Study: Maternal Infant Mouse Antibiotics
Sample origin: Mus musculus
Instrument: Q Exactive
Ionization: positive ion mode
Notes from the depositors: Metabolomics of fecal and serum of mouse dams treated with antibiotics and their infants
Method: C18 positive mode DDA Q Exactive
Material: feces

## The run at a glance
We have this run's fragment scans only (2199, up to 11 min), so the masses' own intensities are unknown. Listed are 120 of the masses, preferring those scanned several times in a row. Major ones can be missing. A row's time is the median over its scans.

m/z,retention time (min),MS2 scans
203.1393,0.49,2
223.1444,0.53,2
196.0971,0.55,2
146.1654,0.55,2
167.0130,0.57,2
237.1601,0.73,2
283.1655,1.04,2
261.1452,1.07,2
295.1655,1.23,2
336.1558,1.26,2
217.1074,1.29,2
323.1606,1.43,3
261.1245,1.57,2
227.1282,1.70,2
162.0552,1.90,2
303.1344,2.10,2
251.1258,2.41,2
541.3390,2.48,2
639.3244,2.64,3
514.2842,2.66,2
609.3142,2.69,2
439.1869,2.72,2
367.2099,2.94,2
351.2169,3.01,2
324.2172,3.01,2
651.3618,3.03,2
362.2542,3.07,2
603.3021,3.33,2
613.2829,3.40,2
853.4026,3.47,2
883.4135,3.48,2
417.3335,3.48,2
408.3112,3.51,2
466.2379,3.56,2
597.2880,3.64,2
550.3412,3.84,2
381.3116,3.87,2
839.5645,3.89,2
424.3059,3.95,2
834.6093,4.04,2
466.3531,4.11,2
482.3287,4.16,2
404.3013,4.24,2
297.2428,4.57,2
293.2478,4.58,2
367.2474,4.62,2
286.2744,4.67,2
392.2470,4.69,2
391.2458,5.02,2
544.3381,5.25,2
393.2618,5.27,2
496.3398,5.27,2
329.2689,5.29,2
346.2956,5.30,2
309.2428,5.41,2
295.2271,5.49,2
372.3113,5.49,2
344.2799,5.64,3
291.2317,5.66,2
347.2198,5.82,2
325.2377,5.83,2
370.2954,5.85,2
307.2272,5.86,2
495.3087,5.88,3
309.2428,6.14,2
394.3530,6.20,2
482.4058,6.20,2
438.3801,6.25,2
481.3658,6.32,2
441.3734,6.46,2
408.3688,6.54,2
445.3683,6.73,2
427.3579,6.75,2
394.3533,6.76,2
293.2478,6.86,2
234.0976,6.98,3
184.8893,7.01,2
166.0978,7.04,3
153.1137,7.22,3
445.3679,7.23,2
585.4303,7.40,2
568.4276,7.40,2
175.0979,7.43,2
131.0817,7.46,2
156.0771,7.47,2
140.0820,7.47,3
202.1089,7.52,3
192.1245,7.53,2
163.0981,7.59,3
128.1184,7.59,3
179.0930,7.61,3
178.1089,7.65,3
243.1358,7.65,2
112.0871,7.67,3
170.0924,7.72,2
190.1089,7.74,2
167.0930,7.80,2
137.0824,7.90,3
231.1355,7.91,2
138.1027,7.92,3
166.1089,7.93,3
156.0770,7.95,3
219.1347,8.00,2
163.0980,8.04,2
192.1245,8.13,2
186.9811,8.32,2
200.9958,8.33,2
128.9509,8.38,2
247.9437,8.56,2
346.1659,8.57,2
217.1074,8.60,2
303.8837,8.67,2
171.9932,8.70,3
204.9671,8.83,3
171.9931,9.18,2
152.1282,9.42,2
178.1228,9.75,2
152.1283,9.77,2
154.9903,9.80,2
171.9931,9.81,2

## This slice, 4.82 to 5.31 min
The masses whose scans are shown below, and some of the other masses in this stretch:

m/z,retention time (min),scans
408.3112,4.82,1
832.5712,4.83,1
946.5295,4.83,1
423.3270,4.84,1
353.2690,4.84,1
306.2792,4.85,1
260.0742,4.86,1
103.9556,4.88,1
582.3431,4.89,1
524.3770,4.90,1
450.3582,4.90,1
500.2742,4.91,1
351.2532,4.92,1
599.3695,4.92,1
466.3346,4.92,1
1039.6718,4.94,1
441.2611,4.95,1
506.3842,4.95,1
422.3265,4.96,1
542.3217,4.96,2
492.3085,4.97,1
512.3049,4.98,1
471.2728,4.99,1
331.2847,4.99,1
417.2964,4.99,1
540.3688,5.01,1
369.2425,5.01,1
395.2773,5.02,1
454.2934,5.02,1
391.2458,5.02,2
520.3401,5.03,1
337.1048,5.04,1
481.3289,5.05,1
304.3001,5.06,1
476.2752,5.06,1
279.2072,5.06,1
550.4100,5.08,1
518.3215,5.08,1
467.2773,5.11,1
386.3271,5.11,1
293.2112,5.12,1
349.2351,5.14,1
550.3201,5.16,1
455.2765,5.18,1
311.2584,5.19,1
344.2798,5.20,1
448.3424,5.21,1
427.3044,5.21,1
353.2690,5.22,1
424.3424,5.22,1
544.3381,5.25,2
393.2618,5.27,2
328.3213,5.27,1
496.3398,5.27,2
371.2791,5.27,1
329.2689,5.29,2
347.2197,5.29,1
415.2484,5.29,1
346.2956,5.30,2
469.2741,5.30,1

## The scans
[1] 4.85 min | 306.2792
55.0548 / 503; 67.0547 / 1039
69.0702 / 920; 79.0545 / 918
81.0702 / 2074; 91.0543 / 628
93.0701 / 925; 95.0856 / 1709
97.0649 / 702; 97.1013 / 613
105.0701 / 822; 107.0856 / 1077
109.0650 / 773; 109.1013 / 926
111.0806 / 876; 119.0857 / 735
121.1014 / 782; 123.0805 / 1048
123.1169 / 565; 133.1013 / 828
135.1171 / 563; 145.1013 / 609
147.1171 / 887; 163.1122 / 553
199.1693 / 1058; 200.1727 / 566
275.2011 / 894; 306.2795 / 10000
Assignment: Tentative composition C20H36NO+. (p = 0.80).
Annotated peaks:
- 306.2795 = C20H36NO+ (precursor)
- 163.1122 = C11H15O+
- 147.1171 = C11H15+
- 145.1013 = C11H13+
- 135.1171 = C10H15+
- 133.1013 = C10H13+
- 123.1169 = C9H15+
- 123.0805 = C8H11O+
- 119.0857 = C9H11+
- 111.0806 = C7H11O+
- 109.1013 = C8H13+
- 109.0650 = C7H9O+
- 107.0856 = C8H11+
- 105.0701 = C8H9+
- 97.1013 = C7H13+
- 97.0649 = C6H9O+
- 95.0856 = C7H11+
- 93.0701 = C7H9+
- 91.0543 = C7H7+
- 81.0702 = C6H9+
- 79.0545 = C6H7+
- 69.0702 = C5H9+
- 67.0547 = C5H7+
- 55.0548 = C4H7+

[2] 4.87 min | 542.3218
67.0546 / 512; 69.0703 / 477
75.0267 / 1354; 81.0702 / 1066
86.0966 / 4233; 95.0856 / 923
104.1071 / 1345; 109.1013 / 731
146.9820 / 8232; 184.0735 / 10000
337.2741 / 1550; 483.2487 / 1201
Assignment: The ion is C26H50NNaO7P+. (p = 0.98). Likely class: Glycerophospholipids.
Annotated peaks:
- 483.2487 = C23H41NaO7P+ loss of C3H9N
- 337.2741 = C21H37O3+
- 146.9820 = C2H5NaO4P+
- 109.1013 = C8H13+
- 104.1071 = C5H14NO+
- 95.0856 = C7H11+
- 86.0966 = C5H12N+
- 81.0702 = C6H9+
- 69.0703 = C5H9+
- 67.0546 = C5H7+

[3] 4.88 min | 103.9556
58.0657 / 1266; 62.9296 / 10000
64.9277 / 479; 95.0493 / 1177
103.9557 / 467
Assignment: No confident formula. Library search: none.

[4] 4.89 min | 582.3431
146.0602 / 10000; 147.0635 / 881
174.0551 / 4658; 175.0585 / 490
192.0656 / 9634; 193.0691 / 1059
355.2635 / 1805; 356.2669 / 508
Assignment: C34H48NO7+; most likely C34H47NO7 as [M+H]+. No structure assigned. (p = 0.96). Likely class: Steroids and steroid derivatives.
Structure candidates for C34H47NO7 [M+H]+, most likely first:
- CC(CCC(=O)O)C1CCC2C3C(O)CC4CC(OC(=O)CC5C(=O)Nc6ccccc65)CCC4(C)C3CC(O)C12C (in silico): 0.17
- other: 0.83
Annotated peaks:
- 355.2635 = C24H35O2+
- 192.0656 = C10H10NO3+
- 174.0551 = C10H8NO2+
- 146.0602 = C9H8NO+

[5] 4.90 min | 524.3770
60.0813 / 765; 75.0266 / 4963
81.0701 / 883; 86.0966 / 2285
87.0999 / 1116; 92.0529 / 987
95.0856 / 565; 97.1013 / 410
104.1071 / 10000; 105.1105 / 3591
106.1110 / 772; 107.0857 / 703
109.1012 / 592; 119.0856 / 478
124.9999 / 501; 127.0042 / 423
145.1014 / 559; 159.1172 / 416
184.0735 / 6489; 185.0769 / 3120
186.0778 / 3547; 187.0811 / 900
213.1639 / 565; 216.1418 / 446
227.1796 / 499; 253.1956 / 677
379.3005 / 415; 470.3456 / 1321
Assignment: Precursor loses 3 H2O to 470.3456. Small ions: 145.1014 C11H13+, 109.1012 C8H13+, 107.0857 C8H11+, 104.1071 C5H14NO+, 95.0856 C7H11+, 86.0966 C5H12N+, 81.0701 C6H9+, 60.0813 C3H10N+. Ranked ion formulas (unconfirmed): C30H54NO4S+ 0.11. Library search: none.

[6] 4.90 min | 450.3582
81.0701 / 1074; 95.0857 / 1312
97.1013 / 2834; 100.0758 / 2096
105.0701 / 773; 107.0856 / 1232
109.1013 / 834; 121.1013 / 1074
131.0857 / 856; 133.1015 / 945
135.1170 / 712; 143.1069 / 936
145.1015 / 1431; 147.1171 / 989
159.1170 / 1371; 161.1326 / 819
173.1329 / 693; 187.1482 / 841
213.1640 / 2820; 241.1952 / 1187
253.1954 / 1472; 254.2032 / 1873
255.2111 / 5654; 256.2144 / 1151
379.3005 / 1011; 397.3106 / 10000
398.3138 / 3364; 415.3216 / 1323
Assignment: The ion is C27H48NO4+. (p = 0.99). Likely class: Steroids and steroid derivatives.
Annotated peaks:
- 415.3216 = C27H43O3+ loss of H2O + NH3
- 397.3106 = C27H41O2+ loss of 2 H2O + NH3
- 379.3005 = C27H39O+
- 241.1952 = C18H25+
- 213.1640 = C16H21+
- 187.1482 = C14H19+
- 173.1329 = C13H17+
- 161.1326 = C12H17+
- 159.1170 = C12H15+
- 147.1171 = C11H15+
- 145.1015 = C11H13+
- 143.1069 = C8H15O2+
- 135.1170 = C10H15+
- 133.1015 = C10H13+
- 131.0857 = C10H11+
- 109.1013 = C8H13+
- 107.0856 = C8H11+
- 105.0701 = C8H9+
- 97.1013 = C7H13+
- 95.0857 = C7H11+
- 81.0701 = C6H9+

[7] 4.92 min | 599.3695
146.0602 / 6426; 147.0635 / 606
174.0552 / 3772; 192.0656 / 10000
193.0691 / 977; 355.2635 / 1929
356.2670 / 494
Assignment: Appears at about the same time as scan 4, and together they fit one molecule, C34H47NO7, as [M+H]+ there and [M+NH4]+ here. That would make the ion C34H51N2O7+.
Structure candidates for C34H47NO7 [M+NH4]+, most likely first:
- CC(CCC(=O)O)C1CCC2C3C(O)CC4CC(OC(=O)CC5C(=O)Nc6ccccc65)CCC4(C)C3CC(O)C12C (in silico): 0.15
- other: 0.85
Annotated peaks:
- 355.2635 = C24H35O2+
- 192.0656 = C10H10NO3+
- 174.0552 = C10H8NO2+
- 146.0602 = C9H8NO+

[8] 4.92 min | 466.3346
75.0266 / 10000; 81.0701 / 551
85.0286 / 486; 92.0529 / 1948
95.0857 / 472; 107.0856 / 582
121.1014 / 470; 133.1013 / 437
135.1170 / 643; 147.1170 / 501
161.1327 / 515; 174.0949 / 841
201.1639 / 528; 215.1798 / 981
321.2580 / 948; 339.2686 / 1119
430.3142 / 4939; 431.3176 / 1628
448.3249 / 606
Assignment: C27H48NO3S+; most likely C27H47NO3S as [M+H]+. No structure assigned. (p = 0.98). Likely class: Steroids and steroid derivatives.
Structure candidates for C27H47NO3S [M+H]+, most likely first:
- CSCCNC(=O)CCC(C)C1CCC2C3CCC4CC(O)CCC4(C)C3CC(O)C12C: 0.43
- CSCCNC(=O)CCC(C)C1CCC2C3C(O)CC4CC(O)CCC4(C)C3CCC12C: 0.19
- other: 0.38
Annotated peaks:
- 448.3249 = C27H46NO2S+ loss of H2O
- 430.3142 = C27H44NOS+ loss of 2 H2O
- 339.2686 = C24H35O+
- 321.2580 = C24H33+
- 215.1798 = C16H23+
- 201.1639 = C15H21+
- 174.0949 = C8H16NOS+
- 161.1327 = C12H17+
- 147.1170 = C11H15+
- 135.1170 = C10H15+
- 133.1013 = C10H13+
- 107.0856 = C8H11+
- 95.0857 = C7H11+
- 92.0529 = C3H10NS+
- 85.0286 = C4H5O2+
- 81.0701 = C6H9+
- 75.0266 = C3H7S+

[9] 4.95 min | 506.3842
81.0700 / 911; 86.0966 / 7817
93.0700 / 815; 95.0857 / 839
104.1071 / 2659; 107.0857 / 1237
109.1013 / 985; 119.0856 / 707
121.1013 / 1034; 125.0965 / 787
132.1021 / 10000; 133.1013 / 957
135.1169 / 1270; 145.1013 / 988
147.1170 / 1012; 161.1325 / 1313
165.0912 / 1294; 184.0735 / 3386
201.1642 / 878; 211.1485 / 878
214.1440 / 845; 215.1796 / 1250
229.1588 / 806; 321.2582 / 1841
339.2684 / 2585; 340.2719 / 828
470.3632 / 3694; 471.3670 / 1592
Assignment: [M+H]+ of C30H51NO5. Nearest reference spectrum Ile-CDCA, CCC(C)C(NC(=O)CCC(C)C1CCC2C3C(O)CC4CC(O)CCC4(C)C3CCC12C)C(=O)O; the fit is partial, so an isomer is as likely. Could also be Leucine conjugated chenodeoxycholic acid (CC(C)CC(NC(=O)CCC(C)C1CCC2C3C(O)CC4CC(O)CCC4(C)C3CCC12C)C(=O)O).
Annotated peaks:
- 470.3632 = C30H48NO3+ loss of 2 H2O
- 229.1588 = C16H21O+
- 215.1796 = C16H23+
- 214.1440 = C11H20NO3+
- 211.1485 = C16H19+
- 201.1642 = C15H21+
- 161.1325 = C12H17+
- 147.1170 = C11H15+
- 145.1013 = C11H13+
- 135.1169 = C10H15+
- 133.1013 = C10H13+
- 132.1021 = C6H14NO2+
- 119.0856 = C9H11+
- 109.1013 = C8H13+
- 107.0857 = C8H11+
- 95.0857 = C7H11+
- 93.0700 = C7H9+
- 86.0966 = C5H12N+
- 81.0700 = C6H9+

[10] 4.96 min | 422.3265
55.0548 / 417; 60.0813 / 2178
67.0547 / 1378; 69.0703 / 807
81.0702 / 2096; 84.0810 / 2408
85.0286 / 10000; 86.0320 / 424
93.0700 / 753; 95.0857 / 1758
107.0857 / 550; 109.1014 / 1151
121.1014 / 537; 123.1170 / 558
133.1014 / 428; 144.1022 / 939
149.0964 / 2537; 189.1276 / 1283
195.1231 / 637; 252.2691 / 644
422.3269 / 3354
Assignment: The ion is C25H44NO4+. (p = 1.00). Likely class: Fatty Acyls.
Annotated peaks:
- 422.3269 = C25H44NO4+ (precursor)
- 252.2691 = C17H34N+
- 189.1276 = C13H17O+
- 149.0964 = C10H13O+
- 144.1022 = C7H14NO2+
- 133.1014 = C10H13+
- 123.1170 = C9H15+
- 109.1014 = C8H13+
- 107.0857 = C8H11+
- 95.0857 = C7H11+
- 93.0700 = C7H9+
- 85.0286 = C4H5O2+
- 84.0810 = C5H10N+
- 81.0702 = C6H9+
- 69.0703 = C5H9+
- 67.0547 = C5H7+
- 60.0813 = C3H10N+
- 55.0548 = C4H7+

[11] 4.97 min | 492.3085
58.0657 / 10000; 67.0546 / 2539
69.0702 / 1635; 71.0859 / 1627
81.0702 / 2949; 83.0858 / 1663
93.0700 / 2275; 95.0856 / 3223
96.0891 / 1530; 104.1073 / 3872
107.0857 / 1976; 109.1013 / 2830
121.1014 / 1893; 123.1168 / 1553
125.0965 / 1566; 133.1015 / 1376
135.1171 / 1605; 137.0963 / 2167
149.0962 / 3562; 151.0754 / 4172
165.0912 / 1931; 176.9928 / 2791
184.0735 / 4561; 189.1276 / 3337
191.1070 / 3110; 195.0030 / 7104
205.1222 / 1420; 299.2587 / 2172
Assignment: lysophosphatidylcholine; LPC 16:2; C24H46NO7P; [M+H]+.
Annotated peaks:
- 299.2587 = C18H35O3+
- 205.1222 = C13H17O2+
- 191.1070 = C12H15O2+
- 189.1276 = C13H17O+
- 184.0735 = C5H15NO4P+
- 165.0912 = C10H13O2+
- 151.0754 = C9H11O2+
- 149.0962 = C10H13O+
- 137.0963 = C9H13O+
- 135.1171 = C10H15+
- 133.1015 = C10H13+
- 125.0965 = C8H13O+
- 123.1168 = C9H15+
- 109.1013 = C8H13+
- 107.0857 = C8H11+
- 104.1073 = C5H14NO+
- 95.0856 = C7H11+
- 93.0700 = C7H9+
- 83.0858 = C6H11+
- 81.0702 = C6H9+
- 71.0859 = C5H11+
- 69.0702 = C5H9+
- 67.0546 = C5H7+
- 58.0657 = C3H8N+

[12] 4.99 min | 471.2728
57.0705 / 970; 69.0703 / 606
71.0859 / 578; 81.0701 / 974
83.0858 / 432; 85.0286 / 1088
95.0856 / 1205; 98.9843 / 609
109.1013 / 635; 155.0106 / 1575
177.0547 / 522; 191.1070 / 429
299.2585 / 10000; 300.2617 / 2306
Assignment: Lipid LPG 15:0 (C21H43O9P, [M+H]+); chains and positions are not fixed. (p = 0.91).
Annotated peaks:
- 299.2585 = C18H35O3+
- 191.1070 = C12H15O2+
- 177.0547 = C10H9O3+
- 155.0106 = C3H8O5P+
- 109.1013 = C8H13+
- 98.9843 = H4O4P+
- 95.0856 = C7H11+
- 85.0286 = C4H5O2+
- 83.0858 = C6H11+
- 81.0701 = C6H9+
- 71.0859 = C5H11+
- 69.0703 = C5H9+
- 57.0705 = C4H9+

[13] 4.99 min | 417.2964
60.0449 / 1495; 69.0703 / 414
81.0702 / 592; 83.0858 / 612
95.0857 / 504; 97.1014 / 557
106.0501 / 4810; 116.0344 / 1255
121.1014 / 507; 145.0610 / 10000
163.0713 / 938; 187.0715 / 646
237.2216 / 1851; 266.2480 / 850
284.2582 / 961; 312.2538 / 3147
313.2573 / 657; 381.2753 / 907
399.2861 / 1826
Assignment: C21H41N2O6+; most likely C21H40N2O6 as [M+H]+. No structure assigned. (p = 1.00). Likely class: Carboxylic acids and derivatives.
Structure candidates for C21H40N2O6 [M+H]+, most likely first:
- CCCCCCCCCCCCCC(O)CC(=O)NCC(=O)NC(CO)C(=O)O (in silico): 0.15
- CC(C)CCCCCCCCCCC(O)CC(=O)NCC(=O)NC(CO)C(=O)O (in silico): 0.06
- other: 0.79
Annotated peaks:
- 399.2861 = C21H39N2O5+ loss of H2O
- 381.2753 = C21H37N2O4+ loss of 2 H2O
- 312.2538 = C18H34NO3+
- 284.2582 = C17H34NO2+
- 266.2480 = C17H32NO+
- 237.2216 = C16H29O+
- 187.0715 = C7H11N2O4+
- 163.0713 = C5H11N2O4+
- 145.0610 = C5H9N2O3+
- 116.0344 = C4H6NO3+
- 106.0501 = C3H8NO3+
- 97.1014 = C7H13+
- 95.0857 = C7H11+
- 83.0858 = C6H11+
- 81.0702 = C6H9+
- 69.0703 = C5H9+
- 60.0449 = C2H6NO+

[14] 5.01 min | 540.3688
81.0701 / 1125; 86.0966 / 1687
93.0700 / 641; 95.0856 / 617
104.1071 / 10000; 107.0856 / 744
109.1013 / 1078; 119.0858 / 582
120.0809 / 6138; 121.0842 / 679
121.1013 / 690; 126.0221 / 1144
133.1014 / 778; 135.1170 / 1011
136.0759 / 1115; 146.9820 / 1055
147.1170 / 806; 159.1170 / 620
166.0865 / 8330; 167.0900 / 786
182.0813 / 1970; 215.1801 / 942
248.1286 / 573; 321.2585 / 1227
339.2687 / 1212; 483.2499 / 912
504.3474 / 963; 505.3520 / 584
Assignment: Level 3: C33H49NO5 | [M+H]+ | Phenylalanine conjugated chenodeoxycholic acid or isomer | C1CC2(C)C(C(C)CCC(=O)NC(Cc3ccccc3)C(=O)O)CCC2C2C(O)CC3CC(O)CCC3(C)C12. (Steroids and steroid derivatives).
Annotated peaks:
- 504.3474 = C33H46NO3+ loss of 2 H2O
- 339.2687 = C24H35O+
- 321.2585 = C24H33+
- 215.1801 = C16H23+
- 182.0813 = C9H12NO3+
- 166.0865 = C9H12NO2+
- 159.1170 = C12H15+
- 147.1170 = C11H15+
- 136.0759 = C8H10NO+
- 135.1170 = C10H15+
- 133.1014 = C10H13+
- 120.0809 = C8H10N+
- 119.0858 = C9H11+
- 109.1013 = C8H13+
- 107.0856 = C8H11+
- 104.1071 = C5H14NO+
- 95.0856 = C7H11+
- 93.0700 = C7H9+
- 81.0701 = C6H9+

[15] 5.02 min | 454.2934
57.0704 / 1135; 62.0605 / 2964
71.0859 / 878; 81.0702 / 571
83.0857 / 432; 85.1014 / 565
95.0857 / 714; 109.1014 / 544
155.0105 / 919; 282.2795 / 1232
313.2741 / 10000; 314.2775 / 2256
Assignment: Level 3: LPE 16:0 | C21H44NO7P | [M+H]+. The spectrum gives chain length, not branching or attachment site.
Annotated peaks:
- 313.2741 = C19H37O3+
- 282.2795 = C18H36NO+
- 155.0105 = C3H8O5P+
- 109.1014 = C8H13+
- 95.0857 = C7H11+
- 85.1014 = C6H13+
- 83.0857 = C6H11+
- 81.0702 = C6H9+
- 71.0859 = C5H11+
- 62.0605 = C2H8NO+
- 57.0704 = C4H9+

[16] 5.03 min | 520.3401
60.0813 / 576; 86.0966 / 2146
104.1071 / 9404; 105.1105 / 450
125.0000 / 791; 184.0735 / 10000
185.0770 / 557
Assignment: Level 3: LPC 18:2 | C26H50NO7P | [M+H]+.
Annotated peaks:
- 184.0735 = C5H15NO4P+
- 125.0000 = C2H6O4P+
- 104.1071 = C5H14NO+
- 86.0966 = C5H12N+
- 60.0813 = C3H10N+

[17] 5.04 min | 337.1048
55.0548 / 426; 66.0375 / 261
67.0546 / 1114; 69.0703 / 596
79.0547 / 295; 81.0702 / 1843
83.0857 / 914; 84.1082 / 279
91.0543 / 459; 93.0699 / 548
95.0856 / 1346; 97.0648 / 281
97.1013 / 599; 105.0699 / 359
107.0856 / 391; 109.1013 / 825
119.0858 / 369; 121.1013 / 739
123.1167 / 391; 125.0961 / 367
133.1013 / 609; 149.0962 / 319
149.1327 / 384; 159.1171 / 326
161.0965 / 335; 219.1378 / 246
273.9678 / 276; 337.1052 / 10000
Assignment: C18H18NaO5+; most likely C18H18O5 as [M+Na]+. No structure assigned. (p = 0.74).
Annotated peaks:
- 337.1052 = C18H18NaO5+ (precursor)
- 161.0965 = C11H13O+
- 159.1171 = C12H15+
- 149.0962 = C10H13O+
- 133.1013 = C10H13+
- 125.0961 = C8H13O+
- 119.0858 = C9H11+
- 109.1013 = C8H13+
- 107.0856 = C8H11+
- 105.0699 = C8H9+
- 97.1013 = C7H13+
- 97.0648 = C6H9O+
- 95.0856 = C7H11+
- 93.0699 = C7H9+
- 91.0543 = C7H7+
- 83.0857 = C6H11+
- 81.0702 = C6H9+
- 79.0547 = C6H7+
- 69.0703 = C5H9+
- 67.0546 = C5H7+
- 55.0548 = C4H7+

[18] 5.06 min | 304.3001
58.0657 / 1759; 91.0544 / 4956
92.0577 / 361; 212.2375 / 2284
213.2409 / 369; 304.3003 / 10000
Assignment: The ion is C21H38N+. (p = 1.00). Likely class: Benzene and substituted derivatives.
Annotated peaks:
- 304.3003 = C21H38N+ (precursor)
- 212.2375 = C14H30N+ loss of C7H8
- 91.0544 = C7H7+
- 58.0657 = C3H8N+

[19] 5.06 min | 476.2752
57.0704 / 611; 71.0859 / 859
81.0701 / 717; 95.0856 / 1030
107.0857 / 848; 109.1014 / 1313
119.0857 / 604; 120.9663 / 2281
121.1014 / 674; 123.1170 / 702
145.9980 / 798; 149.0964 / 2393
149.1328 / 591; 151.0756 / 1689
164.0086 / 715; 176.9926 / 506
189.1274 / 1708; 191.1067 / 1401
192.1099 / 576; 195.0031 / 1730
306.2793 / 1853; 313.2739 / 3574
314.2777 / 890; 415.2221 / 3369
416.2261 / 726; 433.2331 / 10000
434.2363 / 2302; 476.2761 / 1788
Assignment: Elutes with scan 15, and the two masses fit one molecule, C21H44NO7P, as [M+H]+ there and [M+Na]+ here. Tentative: LPE 16:0 (C21H44NO7P, [M+Na]+). Class: lysophosphatidylethanolamine.
Annotated peaks:
- 476.2761 = C21H44NNaO7P+ (precursor)
- 433.2331 = C19H39NaO7P+ loss of C2H5N
- 415.2221 = C19H37NaO6P+ loss of C2H7NO
- 313.2739 = C19H37O3+
- 195.0031 = C3H9NaO6P+
- 176.9926 = C3H7NaO5P+
- 164.0086 = C2H8NNaO4P+
- 145.9980 = C2H6NNaO3P+
- 123.1170 = C9H15+
- 109.1014 = C8H13+
- 95.0856 = C7H11+
- 81.0701 = C6H9+
- 71.0859 = C5H11+
- 57.0704 = C4H9+

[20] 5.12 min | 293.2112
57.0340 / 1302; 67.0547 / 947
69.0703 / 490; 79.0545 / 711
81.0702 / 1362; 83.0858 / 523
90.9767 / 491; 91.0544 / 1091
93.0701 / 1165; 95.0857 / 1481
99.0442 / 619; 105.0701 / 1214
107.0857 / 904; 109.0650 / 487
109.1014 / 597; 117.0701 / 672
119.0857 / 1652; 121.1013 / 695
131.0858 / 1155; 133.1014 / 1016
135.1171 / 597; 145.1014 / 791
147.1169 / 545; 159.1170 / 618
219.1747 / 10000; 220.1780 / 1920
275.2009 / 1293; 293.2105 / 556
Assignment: The ion is C18H29O3+. (p = 1.00).
Annotated peaks:
- 293.2105 = C18H29O3+ (precursor)
- 275.2009 = C18H27O2+ loss of H2O
- 219.1747 = C15H23O+ loss of C3H6O2
- 159.1170 = C12H15+
- 147.1169 = C11H15+
- 145.1014 = C11H13+
- 135.1171 = C10H15+
- 133.1014 = C10H13+
- 131.0858 = C10H11+
- 119.0857 = C9H11+
- 117.0701 = C9H9+
- 109.1014 = C8H13+
- 109.0650 = C7H9O+
- 107.0857 = C8H11+
- 105.0701 = C8H9+
- 99.0442 = C5H7O2+
- 95.0857 = C7H11+
- 93.0701 = C7H9+
- 91.0544 = C7H7+
- 83.0858 = C6H11+
- 81.0702 = C6H9+
- 79.0545 = C6H7+
- 69.0703 = C5H9+
- 67.0547 = C5H7+
- 57.0340 = C3H5O+

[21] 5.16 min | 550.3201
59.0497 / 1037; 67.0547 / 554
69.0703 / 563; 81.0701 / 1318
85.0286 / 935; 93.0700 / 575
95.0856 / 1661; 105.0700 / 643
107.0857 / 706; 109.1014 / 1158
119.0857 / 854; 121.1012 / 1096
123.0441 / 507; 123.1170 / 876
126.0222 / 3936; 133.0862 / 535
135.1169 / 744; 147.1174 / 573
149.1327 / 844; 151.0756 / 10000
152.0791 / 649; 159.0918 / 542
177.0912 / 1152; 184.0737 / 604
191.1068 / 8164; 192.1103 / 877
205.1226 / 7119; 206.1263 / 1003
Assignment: C30H48NO6S+; most likely C30H47NO6S as [M+H]+. No structure assigned. (p = 0.92).
Annotated peaks:
- 205.1226 = C13H17O2+
- 191.1068 = C12H15O2+
- 177.0912 = C11H13O2+
- 151.0756 = C9H11O2+
- 149.1327 = C11H17+
- 147.1174 = C11H15+
- 135.1169 = C10H15+
- 126.0222 = C2H8NO3S+
- 123.1170 = C9H15+
- 123.0441 = C7H7O2+
- 119.0857 = C9H11+
- 109.1014 = C8H13+
- 107.0857 = C8H11+
- 105.0700 = C8H9+
- 95.0856 = C7H11+
- 93.0700 = C7H9+
- 85.0286 = C4H5O2+
- 81.0701 = C6H9+
- 69.0703 = C5H9+
- 67.0547 = C5H7+
- 59.0497 = C3H7O+

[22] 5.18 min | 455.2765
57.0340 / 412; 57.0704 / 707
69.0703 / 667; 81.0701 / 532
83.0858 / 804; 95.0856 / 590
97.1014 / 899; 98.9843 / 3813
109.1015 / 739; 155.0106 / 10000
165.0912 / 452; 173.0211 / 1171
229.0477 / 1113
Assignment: The ion is C21H44O8P+. (p = 0.98). Likely class: Glycerophospholipids.
Annotated peaks:
- 229.0477 = C6H14O7P+
- 173.0211 = C3H10O6P+
- 165.0912 = C10H13O2+
- 155.0106 = C3H8O5P+
- 109.1015 = C8H13+
- 98.9843 = H4O4P+
- 97.1014 = C7H13+
- 95.0856 = C7H11+
- 83.0858 = C6H11+
- 81.0701 = C6H9+
- 69.0703 = C5H9+
- 57.0704 = C4H9+
- 57.0340 = C3H5O+

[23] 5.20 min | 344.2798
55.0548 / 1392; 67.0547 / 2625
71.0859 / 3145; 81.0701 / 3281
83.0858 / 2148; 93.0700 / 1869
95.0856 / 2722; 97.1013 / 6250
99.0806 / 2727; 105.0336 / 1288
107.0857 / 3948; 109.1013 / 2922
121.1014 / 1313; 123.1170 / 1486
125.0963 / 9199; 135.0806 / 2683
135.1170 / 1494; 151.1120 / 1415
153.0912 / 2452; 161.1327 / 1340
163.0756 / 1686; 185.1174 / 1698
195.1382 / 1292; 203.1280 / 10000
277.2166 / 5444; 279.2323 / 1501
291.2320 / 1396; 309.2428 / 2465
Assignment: The ion is C19H38NO4+. (p = 0.97). Likely class: Fatty Acyls.
Annotated peaks:
- 309.2428 = C19H33O3+ loss of H2O + NH3
- 291.2320 = C19H31O2+ loss of 2 H2O + NH3
- 279.2323 = C18H31O2+
- 277.2166 = C18H29O2+
- 203.1280 = C10H19O4+
- 185.1174 = C10H17O3+
- 163.0756 = C10H11O2+
- 161.1327 = C12H17+
- 153.0912 = C9H13O2+
- 151.1120 = C10H15O+
- 135.1170 = C10H15+
- 135.0806 = C9H11O+
- 125.0963 = C8H13O+
- 123.1170 = C9H15+
- 109.1013 = C8H13+
- 107.0857 = C8H11+
- 105.0336 = C7H5O+
- 99.0806 = C6H11O+
- 97.1013 = C7H13+
- 95.0856 = C7H11+
- 93.0700 = C7H9+
- 83.0858 = C6H11+
- 81.0701 = C6H9+
- 71.0859 = C5H11+
- 67.0547 = C5H7+
- 55.0548 = C4H7+

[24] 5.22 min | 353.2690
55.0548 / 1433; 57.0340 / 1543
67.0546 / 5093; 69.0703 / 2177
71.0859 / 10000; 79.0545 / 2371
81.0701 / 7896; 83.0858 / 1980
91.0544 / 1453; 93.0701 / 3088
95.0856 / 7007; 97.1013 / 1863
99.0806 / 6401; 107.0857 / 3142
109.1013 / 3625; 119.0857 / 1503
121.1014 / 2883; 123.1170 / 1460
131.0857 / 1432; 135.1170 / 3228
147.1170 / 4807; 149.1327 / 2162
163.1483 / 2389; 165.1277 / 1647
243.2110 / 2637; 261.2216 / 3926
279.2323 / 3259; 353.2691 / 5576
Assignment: The ion is C21H37O4+. (p = 1.00).
Annotated peaks:
- 353.2691 = C21H37O4+ (precursor)
- 279.2323 = C18H31O2+ loss of C3H6O2
- 261.2216 = C18H29O+ loss of C3H8O3
- 243.2110 = C18H27+
- 165.1277 = C11H17O+
- 163.1483 = C12H19+
- 149.1327 = C11H17+
- 147.1170 = C11H15+
- 135.1170 = C10H15+
- 131.0857 = C10H11+
- 123.1170 = C9H15+
- 119.0857 = C9H11+
- 109.1013 = C8H13+
- 107.0857 = C8H11+
- 99.0806 = C6H11O+
- 97.1013 = C7H13+
- 95.0856 = C7H11+
- 93.0701 = C7H9+
- 91.0544 = C7H7+
- 83.0858 = C6H11+
- 81.0701 = C6H9+
- 79.0545 = C6H7+
- 71.0859 = C5H11+
- 69.0703 = C5H9+
- 67.0546 = C5H7+
- 57.0340 = C3H5O+
- 55.0548 = C4H7+

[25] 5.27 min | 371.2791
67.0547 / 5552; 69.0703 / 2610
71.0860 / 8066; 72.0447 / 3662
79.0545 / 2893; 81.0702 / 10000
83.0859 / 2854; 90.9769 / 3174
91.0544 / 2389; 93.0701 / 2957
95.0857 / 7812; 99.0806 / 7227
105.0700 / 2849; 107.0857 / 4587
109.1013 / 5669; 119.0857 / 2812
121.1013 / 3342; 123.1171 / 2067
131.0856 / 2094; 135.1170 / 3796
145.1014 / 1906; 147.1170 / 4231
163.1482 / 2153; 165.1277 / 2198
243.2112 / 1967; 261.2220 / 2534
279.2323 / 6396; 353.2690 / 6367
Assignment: Tentatively the lipid MG 18:2;O (C21H38O5, [M+H]+). (p = 0.70).
Annotated peaks:
- 353.2690 = C21H37O4+ loss of H2O
- 279.2323 = C18H31O2+ loss of C3H8O3
- 261.2220 = C18H29O+
- 243.2112 = C18H27+
- 165.1277 = C11H17O+
- 163.1482 = C12H19+
- 147.1170 = C11H15+
- 145.1014 = C11H13+
- 135.1170 = C10H15+
- 131.0856 = C10H11+
- 123.1171 = C9H15+
- 119.0857 = C9H11+
- 109.1013 = C8H13+
- 107.0857 = C8H11+
- 105.0700 = C8H9+
- 99.0806 = C6H11O+
- 95.0857 = C7H11+
- 93.0701 = C7H9+
- 91.0544 = C7H7+
- 83.0859 = C6H11+
- 81.0702 = C6H9+
- 79.0545 = C6H7+
- 71.0860 = C5H11+
- 69.0703 = C5H9+
- 67.0547 = C5H7+

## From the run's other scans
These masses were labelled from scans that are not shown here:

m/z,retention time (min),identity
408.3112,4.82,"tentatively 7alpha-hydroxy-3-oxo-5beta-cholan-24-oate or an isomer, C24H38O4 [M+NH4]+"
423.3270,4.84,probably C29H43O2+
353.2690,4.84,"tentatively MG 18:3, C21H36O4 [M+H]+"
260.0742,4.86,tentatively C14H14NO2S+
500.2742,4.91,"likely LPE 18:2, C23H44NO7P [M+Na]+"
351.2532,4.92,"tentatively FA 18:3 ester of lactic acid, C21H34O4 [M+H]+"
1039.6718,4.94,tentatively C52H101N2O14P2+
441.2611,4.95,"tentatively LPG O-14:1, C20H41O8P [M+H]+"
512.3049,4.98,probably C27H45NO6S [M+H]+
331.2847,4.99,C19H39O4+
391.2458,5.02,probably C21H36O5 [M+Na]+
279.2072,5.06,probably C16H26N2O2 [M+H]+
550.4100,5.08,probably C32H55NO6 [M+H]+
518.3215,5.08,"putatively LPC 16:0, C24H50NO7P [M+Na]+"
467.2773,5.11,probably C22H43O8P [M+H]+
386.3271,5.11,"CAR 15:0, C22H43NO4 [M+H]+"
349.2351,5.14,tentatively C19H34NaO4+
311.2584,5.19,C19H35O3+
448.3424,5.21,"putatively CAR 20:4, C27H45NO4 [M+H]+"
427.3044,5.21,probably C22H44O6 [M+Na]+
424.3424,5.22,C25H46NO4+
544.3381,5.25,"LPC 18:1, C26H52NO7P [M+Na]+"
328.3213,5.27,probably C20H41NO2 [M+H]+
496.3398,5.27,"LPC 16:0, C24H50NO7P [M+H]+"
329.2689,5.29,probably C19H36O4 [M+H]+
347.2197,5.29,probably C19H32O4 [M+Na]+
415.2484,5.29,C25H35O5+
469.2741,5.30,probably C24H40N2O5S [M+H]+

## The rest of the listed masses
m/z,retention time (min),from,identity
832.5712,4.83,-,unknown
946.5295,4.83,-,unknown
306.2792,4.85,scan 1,tentatively C20H36NO+
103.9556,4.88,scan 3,unknown
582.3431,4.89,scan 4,probably C34H47NO7 [M+H]+
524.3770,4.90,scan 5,unknown
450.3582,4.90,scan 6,C27H48NO4+
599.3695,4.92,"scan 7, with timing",probably [M+NH4]+ of the molecule that gives 582.3431 (C34H47NO7)
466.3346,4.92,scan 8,probably C27H47NO3S [M+H]+
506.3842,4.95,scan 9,"tentatively Ile-CDCA or an isomer, C30H51NO5 [M+H]+"
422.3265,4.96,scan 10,C25H44NO4+
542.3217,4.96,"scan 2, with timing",probably [M+Na]+ of the molecule that gives 520.3401 (LPC 18:2)
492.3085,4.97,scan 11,"LPC 16:2, C24H46NO7P [M+H]+"
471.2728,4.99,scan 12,"LPG 15:0, C21H43O9P [M+H]+"
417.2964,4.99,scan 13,probably C21H40N2O6 [M+H]+
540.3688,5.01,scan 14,"tentatively Phenylalanine conjugated chenodeoxycholic acid or an isomer, C33H49NO5 [M+H]+"
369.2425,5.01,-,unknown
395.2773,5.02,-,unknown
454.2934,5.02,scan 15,"LPE 16:0, C21H44NO7P [M+H]+"
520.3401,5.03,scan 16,"LPC 18:2, C26H50NO7P [M+H]+"
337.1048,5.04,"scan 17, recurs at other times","probably C18H18O5 [M+Na]+ (perhaps background, or a peak's tail)"
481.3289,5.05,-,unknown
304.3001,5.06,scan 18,C21H38N+
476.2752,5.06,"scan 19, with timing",probably [M+Na]+ of the molecule that gives 454.2934 (LPE 16:0)
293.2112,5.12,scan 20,C18H29O3+
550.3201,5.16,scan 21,probably C30H47NO6S [M+H]+
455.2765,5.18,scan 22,C21H44O8P+
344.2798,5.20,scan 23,C19H38NO4+
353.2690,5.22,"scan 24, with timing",probably [M+H-H2O]+ of the molecule that gives 371.2791 (tentatively MG 18:2;O)
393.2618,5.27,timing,probably [M+Na]+ of the molecule that gives 371.2791 (tentatively MG 18:2;O)
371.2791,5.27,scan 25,"tentatively MG 18:2;O, C21H38O5 [M+H]+"
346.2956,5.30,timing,probably [M+NH4]+ of the molecule that gives 329.2689 (C19H36O4)

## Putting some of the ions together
- At 4.89 min, 2 masses probably come from one molecule, C34H47NO7: 582.3431 [M+H]+ and 599.3695 [M+NH4]+.
- At 5.02 min, 2 masses probably come from one molecule, LPE 16:0 (C21H44NO7P): 454.2934 [M+H]+ and 476.2752 [M+Na]+.
- At 5.03 min, 2 masses probably come from one molecule, LPC 18:2 (C26H50NO7P): 520.3401 [M+H]+ and 542.3217 [M+Na]+.
- At 5.27 min, 3 masses probably come from one molecule, tentatively MG 18:2;O (C21H38O5): 371.2791 [M+H]+, 393.2618 [M+Na]+ and 353.2690 [M+H-H2O]+.
- At 5.29 min, 2 masses probably come from one molecule, C19H36O4: 329.2689 [M+H]+ and 346.2956 [M+NH4]+.